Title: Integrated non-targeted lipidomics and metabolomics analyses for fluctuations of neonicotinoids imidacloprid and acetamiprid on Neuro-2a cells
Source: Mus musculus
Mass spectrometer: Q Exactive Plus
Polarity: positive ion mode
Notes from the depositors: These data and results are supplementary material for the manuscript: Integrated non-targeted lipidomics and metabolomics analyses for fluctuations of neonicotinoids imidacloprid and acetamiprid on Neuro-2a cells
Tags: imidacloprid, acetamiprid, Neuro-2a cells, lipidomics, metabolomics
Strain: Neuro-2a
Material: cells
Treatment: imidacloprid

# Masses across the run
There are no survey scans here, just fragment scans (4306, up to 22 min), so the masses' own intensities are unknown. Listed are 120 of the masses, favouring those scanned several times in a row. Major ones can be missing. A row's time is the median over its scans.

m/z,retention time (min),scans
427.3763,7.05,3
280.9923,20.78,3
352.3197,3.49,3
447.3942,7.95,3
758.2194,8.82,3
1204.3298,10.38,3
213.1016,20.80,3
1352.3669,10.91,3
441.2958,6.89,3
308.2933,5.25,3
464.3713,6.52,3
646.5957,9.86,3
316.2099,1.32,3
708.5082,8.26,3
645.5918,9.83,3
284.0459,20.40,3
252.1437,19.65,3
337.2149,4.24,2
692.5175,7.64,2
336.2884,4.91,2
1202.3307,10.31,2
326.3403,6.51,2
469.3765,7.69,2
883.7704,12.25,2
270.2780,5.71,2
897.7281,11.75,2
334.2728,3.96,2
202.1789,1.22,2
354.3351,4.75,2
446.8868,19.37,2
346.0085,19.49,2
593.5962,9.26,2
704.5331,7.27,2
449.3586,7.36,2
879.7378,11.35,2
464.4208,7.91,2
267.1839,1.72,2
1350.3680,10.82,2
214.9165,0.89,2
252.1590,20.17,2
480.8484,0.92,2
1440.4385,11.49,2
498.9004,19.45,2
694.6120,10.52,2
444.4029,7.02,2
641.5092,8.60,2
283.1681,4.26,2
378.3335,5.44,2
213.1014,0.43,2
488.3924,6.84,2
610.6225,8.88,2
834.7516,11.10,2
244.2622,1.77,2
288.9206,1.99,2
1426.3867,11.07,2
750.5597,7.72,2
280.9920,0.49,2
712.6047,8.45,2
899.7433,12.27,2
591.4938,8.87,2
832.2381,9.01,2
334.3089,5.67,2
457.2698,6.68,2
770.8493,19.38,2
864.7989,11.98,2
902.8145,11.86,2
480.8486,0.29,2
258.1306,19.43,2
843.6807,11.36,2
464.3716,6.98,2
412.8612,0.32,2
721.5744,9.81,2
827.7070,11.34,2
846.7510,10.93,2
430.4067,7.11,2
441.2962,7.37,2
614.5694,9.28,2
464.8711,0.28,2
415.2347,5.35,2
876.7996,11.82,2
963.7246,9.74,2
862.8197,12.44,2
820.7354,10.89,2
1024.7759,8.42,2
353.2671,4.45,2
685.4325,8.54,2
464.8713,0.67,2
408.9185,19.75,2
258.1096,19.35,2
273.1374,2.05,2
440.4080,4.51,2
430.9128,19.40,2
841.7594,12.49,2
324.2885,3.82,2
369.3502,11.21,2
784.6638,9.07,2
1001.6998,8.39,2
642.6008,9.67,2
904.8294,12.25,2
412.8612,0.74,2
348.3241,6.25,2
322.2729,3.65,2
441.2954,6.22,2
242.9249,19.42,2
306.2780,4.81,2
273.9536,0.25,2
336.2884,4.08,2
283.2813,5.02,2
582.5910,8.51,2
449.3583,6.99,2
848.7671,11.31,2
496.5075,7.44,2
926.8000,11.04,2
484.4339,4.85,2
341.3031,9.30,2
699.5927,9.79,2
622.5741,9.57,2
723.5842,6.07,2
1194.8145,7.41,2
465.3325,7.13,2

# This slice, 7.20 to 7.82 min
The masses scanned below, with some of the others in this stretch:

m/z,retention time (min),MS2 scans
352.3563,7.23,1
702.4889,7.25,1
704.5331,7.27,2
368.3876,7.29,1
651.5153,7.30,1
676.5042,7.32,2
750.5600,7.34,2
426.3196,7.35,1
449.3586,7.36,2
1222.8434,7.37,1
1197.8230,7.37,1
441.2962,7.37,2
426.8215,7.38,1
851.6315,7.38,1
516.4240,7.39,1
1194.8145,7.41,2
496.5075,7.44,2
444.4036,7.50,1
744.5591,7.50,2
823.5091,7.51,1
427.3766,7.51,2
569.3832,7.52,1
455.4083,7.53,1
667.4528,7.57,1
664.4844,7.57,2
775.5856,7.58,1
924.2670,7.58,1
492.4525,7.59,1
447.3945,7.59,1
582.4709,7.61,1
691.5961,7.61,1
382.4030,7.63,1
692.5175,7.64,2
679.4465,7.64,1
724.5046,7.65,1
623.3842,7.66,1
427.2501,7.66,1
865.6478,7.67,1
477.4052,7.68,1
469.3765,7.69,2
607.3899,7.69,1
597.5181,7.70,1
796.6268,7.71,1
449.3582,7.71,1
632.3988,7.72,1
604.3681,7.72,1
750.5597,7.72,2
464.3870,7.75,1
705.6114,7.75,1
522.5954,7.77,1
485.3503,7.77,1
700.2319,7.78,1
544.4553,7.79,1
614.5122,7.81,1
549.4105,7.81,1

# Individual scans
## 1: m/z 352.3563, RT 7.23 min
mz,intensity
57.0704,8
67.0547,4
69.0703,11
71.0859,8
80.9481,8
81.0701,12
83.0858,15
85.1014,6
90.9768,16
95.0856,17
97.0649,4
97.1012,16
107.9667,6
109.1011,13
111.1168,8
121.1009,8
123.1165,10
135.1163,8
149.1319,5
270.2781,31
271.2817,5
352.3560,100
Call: Formula only (level 4): C23H45NO, [M+H]+.
Peak formulas, by exact mass: 57.0704 C4H9+ | 67.0547 C5H7+ | 69.0703 C5H9+ | 71.0859 C5H11+ | 81.0701 C6H9+ | 83.0858 C6H11+ | 85.1014 C6H13+ | 95.0856 C7H11+ | 97.0649 C6H9O+ | 97.1012 C7H13+ | 109.1011 C8H13+ | 111.1168 C8H15+ | 135.1163 C10H15+ | 149.1319 C11H17+ | 270.2781 C17H36NO+ loss of C6H10 | 352.3560 C23H46NO+ (precursor)

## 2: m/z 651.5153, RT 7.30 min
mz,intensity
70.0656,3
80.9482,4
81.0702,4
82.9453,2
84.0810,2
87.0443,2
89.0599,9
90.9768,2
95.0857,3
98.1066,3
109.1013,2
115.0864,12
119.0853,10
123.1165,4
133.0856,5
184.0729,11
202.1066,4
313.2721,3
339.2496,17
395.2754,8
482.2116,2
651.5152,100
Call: Low-mass fragments fit 119.0853 C9H11+, 115.0864 C5H11N2O+, 109.1013 C8H13+, 95.0857 C7H11+, 89.0599 C4H9O2+, 87.0443 C4H7O2+, 84.0810 C5H10N+, 81.0702 C6H9+, 70.0656 C4H8N+. No confident formula. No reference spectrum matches.

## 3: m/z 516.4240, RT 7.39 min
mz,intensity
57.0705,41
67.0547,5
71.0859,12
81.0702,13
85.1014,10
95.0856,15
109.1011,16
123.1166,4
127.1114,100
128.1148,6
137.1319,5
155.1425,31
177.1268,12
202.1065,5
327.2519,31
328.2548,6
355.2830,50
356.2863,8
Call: C29H58NO6+; most likely C29H54O6 as [M+NH4]+. No structure assigned. Estimated probability 0.96. Likely class: Glycerolipids.
Peak formulas, by exact mass: 57.0705 C4H9+ | 67.0547 C5H7+ | 71.0859 C5H11+ | 81.0702 C6H9+ | 85.1014 C6H13+ | 95.0856 C7H11+ | 109.1011 C8H13+ | 127.1114 C8H15O+ | 137.1319 C10H17+ | 155.1425 C10H19O+ | 177.1268 C12H17O+ | 202.1065 C9H16NO4+ | 327.2519 C19H35O4+ | 355.2830 C21H39O4+

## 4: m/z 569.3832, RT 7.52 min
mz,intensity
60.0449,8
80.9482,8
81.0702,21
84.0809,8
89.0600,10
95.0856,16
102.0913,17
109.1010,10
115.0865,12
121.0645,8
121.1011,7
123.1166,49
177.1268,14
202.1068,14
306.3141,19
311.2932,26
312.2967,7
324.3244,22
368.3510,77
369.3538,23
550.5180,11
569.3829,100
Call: Low-mass fragments fit 115.0865 C5H11N2O+, 109.1010 C8H13+, 95.0856 C7H11+, 89.0600 C4H9O2+, 84.0809 C5H10N+, 81.0702 C6H9+, 60.0449 C2H6NO+. No confident formula. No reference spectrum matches.

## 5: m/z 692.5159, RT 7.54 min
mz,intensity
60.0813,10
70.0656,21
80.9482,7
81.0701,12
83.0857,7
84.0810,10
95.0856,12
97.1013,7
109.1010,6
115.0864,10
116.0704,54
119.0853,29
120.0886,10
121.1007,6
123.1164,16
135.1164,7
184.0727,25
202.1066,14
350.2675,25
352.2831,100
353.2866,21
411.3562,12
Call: Likely the lipid PC 29:0 (C37H74NO8P, [M+H]+). A better scan would help confirm this. Estimated probability 0.71.
Peak formulas, by exact mass: 60.0813 C3H10N+ | 70.0656 C4H8N+ | 81.0701 C6H9+ | 83.0857 C6H11+ | 84.0810 C5H10N+ | 95.0856 C7H11+ | 97.1013 C7H13+ | 109.1010 C8H13+ | 116.0704 C5H10NO2+ | 119.0853 C9H11+ | 135.1164 C10H15+ | 184.0727 C5H15NO4P+ | 202.1066 C9H16NO4+ | 350.2675 C21H36NO3+ | 352.2831 C21H38NO3+

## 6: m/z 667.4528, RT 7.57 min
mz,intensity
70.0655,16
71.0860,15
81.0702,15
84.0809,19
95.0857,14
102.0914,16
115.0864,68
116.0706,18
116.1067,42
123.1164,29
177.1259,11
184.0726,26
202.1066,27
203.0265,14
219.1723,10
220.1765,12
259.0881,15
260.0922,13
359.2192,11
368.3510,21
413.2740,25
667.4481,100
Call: Low-mass fragments fit 116.0706 C5H10NO2+, 115.0864 C5H11N2O+, 102.0914 C5H12NO+, 95.0857 C7H11+, 84.0809 C5H10N+, 81.0702 C6H9+, 71.0860 C5H11+, 70.0655 C4H8N+. No confident formula. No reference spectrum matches.

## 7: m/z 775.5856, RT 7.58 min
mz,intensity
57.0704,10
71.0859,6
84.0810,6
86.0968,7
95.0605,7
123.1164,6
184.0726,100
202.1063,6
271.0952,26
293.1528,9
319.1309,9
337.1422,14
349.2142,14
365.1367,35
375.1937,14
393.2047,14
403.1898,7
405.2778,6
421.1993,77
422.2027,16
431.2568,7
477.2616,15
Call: Low-mass fragments fit 95.0605 C5H7N2+, 86.0968 C5H12N+, 84.0810 C5H10N+, 71.0859 C5H11+, 57.0704 C4H9+. No confident formula. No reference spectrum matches.

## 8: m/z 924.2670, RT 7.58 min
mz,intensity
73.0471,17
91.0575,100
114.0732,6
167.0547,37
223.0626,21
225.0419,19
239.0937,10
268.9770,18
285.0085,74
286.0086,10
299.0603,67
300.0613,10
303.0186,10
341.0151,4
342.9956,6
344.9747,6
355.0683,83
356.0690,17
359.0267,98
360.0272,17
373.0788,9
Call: Likely siloxane background ion. Estimated probability 0.95.

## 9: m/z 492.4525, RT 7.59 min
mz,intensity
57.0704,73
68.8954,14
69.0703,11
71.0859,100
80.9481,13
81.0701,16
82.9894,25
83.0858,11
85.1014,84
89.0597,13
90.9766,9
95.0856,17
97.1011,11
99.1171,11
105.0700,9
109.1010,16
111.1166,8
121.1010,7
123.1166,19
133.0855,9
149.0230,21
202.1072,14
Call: Low-mass fragments fit 111.1166 C8H15+, 109.1010 C8H13+, 105.0700 C8H9+, 99.1171 C7H15+, 97.1011 C7H13+, 95.0856 C7H11+, 89.0597 C4H9O2+, 85.1014 C6H13+, 83.0858 C6H11+, 81.0701 C6H9+, 71.0859 C5H11+, 69.0703 C5H9+, 57.0704 C4H9+. Candidate ion formulas, none certain: C35H58N+, score 0.16. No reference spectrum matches.

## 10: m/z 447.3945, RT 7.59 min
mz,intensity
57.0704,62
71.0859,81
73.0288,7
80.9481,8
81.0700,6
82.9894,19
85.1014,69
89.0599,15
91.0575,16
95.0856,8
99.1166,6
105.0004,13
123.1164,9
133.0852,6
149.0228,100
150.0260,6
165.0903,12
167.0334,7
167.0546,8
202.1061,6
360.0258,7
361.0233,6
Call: Low-mass fragments fit 99.1166 C7H15+, 95.0856 C7H11+, 89.0599 C4H9O2+, 85.1014 C6H13+, 81.0700 C6H9+, 73.0288 C3H5O2+, 71.0859 C5H11+, 57.0704 C4H9+. No confident formula. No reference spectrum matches.

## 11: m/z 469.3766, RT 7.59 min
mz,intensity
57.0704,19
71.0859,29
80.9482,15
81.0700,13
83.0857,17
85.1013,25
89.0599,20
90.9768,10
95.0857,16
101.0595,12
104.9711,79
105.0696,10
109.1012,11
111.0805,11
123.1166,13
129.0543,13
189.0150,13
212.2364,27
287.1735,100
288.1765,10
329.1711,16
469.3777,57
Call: C26H55NaO3P+; most likely C26H55O3P as [M+Na]+. No structure assigned. A better scan would help confirm this. Estimated probability 0.73.
Peak formulas, by exact mass: 57.0704 C4H9+ | 71.0859 C5H11+ | 81.0700 C6H9+ | 83.0857 C6H11+ | 85.1013 C6H13+ | 95.0857 C7H11+ | 104.9711 H3NaO3P+ | 105.0696 C8H9+ | 109.1012 C8H13+ | 287.1735 C13H29NaO3P+ | 469.3777 C26H55NaO3P+ (precursor)
Chance of each structure for C26H55O3P [M+Na]+: 24% ditridecyl hydrogen phosphite, CCCCCCCCCCCCCOP(O)OCCCCCCCCCCCCC | 8% bis(11-methyldodecyl) hydrogen phosphite, CC(C)CCCCCCCCCCOP(O)OCCCCCCCCCCC(C)C | 68% none of these

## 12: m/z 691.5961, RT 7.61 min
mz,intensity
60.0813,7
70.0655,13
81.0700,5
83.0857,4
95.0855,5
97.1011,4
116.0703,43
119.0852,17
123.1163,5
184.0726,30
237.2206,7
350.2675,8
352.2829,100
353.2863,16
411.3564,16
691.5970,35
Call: Low-mass fragments fit 119.0852 C9H11+, 116.0703 C5H10NO2+, 95.0855 C7H11+, 70.0655 C4H8N+, 60.0813 C3H10N+. No confident formula. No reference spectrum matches.

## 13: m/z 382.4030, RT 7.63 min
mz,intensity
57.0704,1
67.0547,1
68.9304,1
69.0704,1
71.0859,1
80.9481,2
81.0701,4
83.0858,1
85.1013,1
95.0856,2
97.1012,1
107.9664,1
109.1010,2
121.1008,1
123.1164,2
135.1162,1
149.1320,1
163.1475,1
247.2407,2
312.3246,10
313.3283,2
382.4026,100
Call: C25H52NO+; most likely C25H51NO as [M+H]+. No structure assigned. Estimated probability 0.93.
Peak formulas, by exact mass: 57.0704 C4H9+ | 67.0547 C5H7+ | 69.0704 C5H9+ | 71.0859 C5H11+ | 81.0701 C6H9+ | 83.0858 C6H11+ | 85.1013 C6H13+ | 95.0856 C7H11+ | 97.1012 C7H13+ | 109.1010 C8H13+ | 135.1162 C10H15+ | 149.1320 C11H17+ | 163.1475 C12H19+ | 312.3246 C20H42NO+ loss of C5H10 | 382.4026 C25H52NO+ (precursor)
Chance of each structure for C25H51NO [M+H]+: 8% amylamine-C20:0, CCCCCCCCCCCCCCCCCCCC(=O)NCCCCC | 5% CCCCCCCCCCCCCCCCCCCC(=O)NCCC(C)C (in silico) | 3% CCCCCCCCCCCCCCCCCCCC(=O)NCC(C)CC (in silico) | 84% none of these

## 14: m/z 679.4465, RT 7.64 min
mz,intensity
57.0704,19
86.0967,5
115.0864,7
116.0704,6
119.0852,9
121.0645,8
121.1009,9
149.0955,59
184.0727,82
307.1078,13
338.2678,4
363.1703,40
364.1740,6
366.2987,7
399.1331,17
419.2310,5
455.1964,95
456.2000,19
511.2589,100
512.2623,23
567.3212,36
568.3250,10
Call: Low-mass fragments fit 119.0852 C9H11+, 116.0704 C5H10NO2+, 115.0864 C5H11N2O+, 86.0967 C5H12N+, 57.0704 C4H9+. No confident formula. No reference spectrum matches.

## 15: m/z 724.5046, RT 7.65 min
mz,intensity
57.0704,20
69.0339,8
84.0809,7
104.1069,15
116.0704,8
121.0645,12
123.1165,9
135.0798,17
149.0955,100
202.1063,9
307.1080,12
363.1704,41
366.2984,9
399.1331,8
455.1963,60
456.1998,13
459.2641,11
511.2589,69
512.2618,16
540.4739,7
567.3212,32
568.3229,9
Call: Low-mass fragments fit 116.0704 C5H10NO2+, 104.1069 C5H14NO+, 84.0809 C5H10N+, 69.0339 C4H5O+, 57.0704 C4H9+. No confident formula. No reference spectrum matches.

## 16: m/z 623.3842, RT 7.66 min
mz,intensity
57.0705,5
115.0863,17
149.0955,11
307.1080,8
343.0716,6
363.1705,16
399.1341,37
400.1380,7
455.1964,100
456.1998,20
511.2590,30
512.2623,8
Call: Low-mass fragments fit 115.0863 C5H11N2O+, 57.0705 C4H9+. No confident formula. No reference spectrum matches.

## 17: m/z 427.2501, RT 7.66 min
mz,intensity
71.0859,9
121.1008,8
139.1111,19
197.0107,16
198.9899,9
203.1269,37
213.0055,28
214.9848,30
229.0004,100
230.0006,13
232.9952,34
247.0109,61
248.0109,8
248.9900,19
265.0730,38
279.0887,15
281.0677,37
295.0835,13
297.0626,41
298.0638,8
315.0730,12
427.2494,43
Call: Low-mass fragments fit 71.0859 C5H11+. No confident formula. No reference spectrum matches.

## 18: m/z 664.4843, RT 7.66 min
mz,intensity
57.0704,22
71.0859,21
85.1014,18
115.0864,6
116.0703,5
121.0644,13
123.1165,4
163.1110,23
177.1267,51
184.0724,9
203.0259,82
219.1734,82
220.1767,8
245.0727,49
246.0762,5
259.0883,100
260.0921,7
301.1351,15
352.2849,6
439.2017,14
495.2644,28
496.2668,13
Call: Low-mass fragments fit 115.0864 C5H11N2O+, 85.1014 C6H13+, 71.0859 C5H11+, 57.0704 C4H9+. No confident formula. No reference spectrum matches.

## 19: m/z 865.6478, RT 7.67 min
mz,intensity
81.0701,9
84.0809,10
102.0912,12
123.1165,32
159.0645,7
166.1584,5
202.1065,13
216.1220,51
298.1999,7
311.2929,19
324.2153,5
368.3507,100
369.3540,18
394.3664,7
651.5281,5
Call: Low-mass fragments fit 84.0809 C5H10N+, 81.0701 C6H9+. No confident formula. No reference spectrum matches.

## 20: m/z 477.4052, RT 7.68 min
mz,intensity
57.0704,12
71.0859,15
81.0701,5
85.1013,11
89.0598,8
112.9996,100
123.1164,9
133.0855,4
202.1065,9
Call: Low-mass fragments fit 89.0598 C4H9O2+, 85.1013 C6H13+, 71.0859 C5H11+, 57.0704 C4H9+. Candidate ion formulas, none certain: C32H54NaO+, score 0.19. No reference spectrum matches.

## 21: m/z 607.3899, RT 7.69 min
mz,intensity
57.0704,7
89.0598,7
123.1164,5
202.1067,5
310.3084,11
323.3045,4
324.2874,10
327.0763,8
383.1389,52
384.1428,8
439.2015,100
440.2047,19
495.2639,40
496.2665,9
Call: C38H56O4P+; most likely C38H55O4P as [M+H]+. No structure assigned. Estimated probability 0.78. Likely class: Organic phosphoric acids and derivatives.
Peak formulas, by exact mass: 57.0704 C4H9+ | 327.0763 C18H16O4P+ | 383.1389 C22H24O4P+ | 439.2015 C26H32O4P+ | 495.2639 C30H40O4P+
Chance of each structure for C38H55O4P [M+H]+: 20% CC(C)(C)c1ccc(OP(=O)(Oc2ccc(C(C)(C)C)cc2C(C)(C)C)Oc2ccc(C(C)(C)C)cc2C(C)(C)C)cc1 (in silico) | 80% none of these

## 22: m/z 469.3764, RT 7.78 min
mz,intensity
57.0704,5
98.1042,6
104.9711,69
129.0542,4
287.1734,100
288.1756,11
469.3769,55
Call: C26H55NaO3P+; most likely C26H55O3P as [M+Na]+. No structure assigned. Estimated probability 0.86.
Peak formulas, by exact mass: 57.0704 C4H9+ | 104.9711 H3NaO3P+ | 287.1734 C13H29NaO3P+ | 469.3769 C26H55NaO3P+ (precursor)
Chance of each structure for C26H55O3P [M+Na]+: 33% ditridecyl hydrogen phosphite, CCCCCCCCCCCCCOP(O)OCCCCCCCCCCCCC | 11% bis(11-methyldodecyl) hydrogen phosphite, CC(C)CCCCCCCCCCOP(O)OCCCCCCCCCCC(C)C | 56% none of these

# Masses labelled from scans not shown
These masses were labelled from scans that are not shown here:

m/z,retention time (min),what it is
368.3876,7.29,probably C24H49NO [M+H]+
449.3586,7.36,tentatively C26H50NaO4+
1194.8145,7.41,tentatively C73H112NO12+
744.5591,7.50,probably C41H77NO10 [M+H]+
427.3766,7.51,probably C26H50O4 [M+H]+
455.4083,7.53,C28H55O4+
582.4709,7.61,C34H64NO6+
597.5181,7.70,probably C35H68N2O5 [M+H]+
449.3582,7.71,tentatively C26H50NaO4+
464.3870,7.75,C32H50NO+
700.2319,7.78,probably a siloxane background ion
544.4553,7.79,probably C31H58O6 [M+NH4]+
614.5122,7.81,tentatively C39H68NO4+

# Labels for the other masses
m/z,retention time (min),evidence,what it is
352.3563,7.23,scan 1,probably C23H45NO [M+H]+
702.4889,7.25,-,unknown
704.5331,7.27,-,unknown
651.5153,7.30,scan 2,unknown
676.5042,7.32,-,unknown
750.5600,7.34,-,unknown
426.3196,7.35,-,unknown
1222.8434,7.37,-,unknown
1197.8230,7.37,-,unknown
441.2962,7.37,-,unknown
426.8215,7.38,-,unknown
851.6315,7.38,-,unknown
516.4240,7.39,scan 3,probably C29H54O6 [M+NH4]+
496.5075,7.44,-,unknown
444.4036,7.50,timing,probably [M+NH4]+ of the molecule that gives 427.3766 (C26H50O4)
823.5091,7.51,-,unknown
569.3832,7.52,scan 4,unknown
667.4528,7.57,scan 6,unknown
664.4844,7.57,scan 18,unknown
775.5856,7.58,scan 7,unknown
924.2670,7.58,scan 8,probably a siloxane background ion
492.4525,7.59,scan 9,unknown
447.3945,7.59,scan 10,unknown
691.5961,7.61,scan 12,unknown
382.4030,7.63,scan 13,probably C25H51NO [M+H]+
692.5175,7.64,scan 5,"likely PC 29:0, C37H74NO8P [M+H]+"
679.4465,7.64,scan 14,unknown
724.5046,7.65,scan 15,unknown
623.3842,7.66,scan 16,unknown
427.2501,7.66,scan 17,unknown
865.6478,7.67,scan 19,unknown
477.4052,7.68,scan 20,unknown
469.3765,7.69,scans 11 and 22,probably C26H55O3P [M+Na]+
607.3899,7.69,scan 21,probably C38H55O4P [M+H]+
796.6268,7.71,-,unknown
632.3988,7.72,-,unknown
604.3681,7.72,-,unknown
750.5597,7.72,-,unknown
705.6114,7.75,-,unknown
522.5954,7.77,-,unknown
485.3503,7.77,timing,probably [M+K]+ of the molecule that gives 469.3765 (C26H55O3P)
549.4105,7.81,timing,probably [M+Na]+ of the molecule that gives 544.4553 (C31H58O6)

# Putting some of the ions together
- At 7.51 min, 2 masses probably come from one molecule, C26H50O4: 427.3766 [M+H]+ and 444.4036 [M+NH4]+.
- At 7.69 min, 2 masses probably come from one molecule, C26H55O3P: 469.3765 [M+Na]+ and 485.3503 [M+K]+.
- At 7.79 min, 2 masses probably come from one molecule, C31H58O6: 544.4553 [M+NH4]+ and 549.4105 [M+Na]+.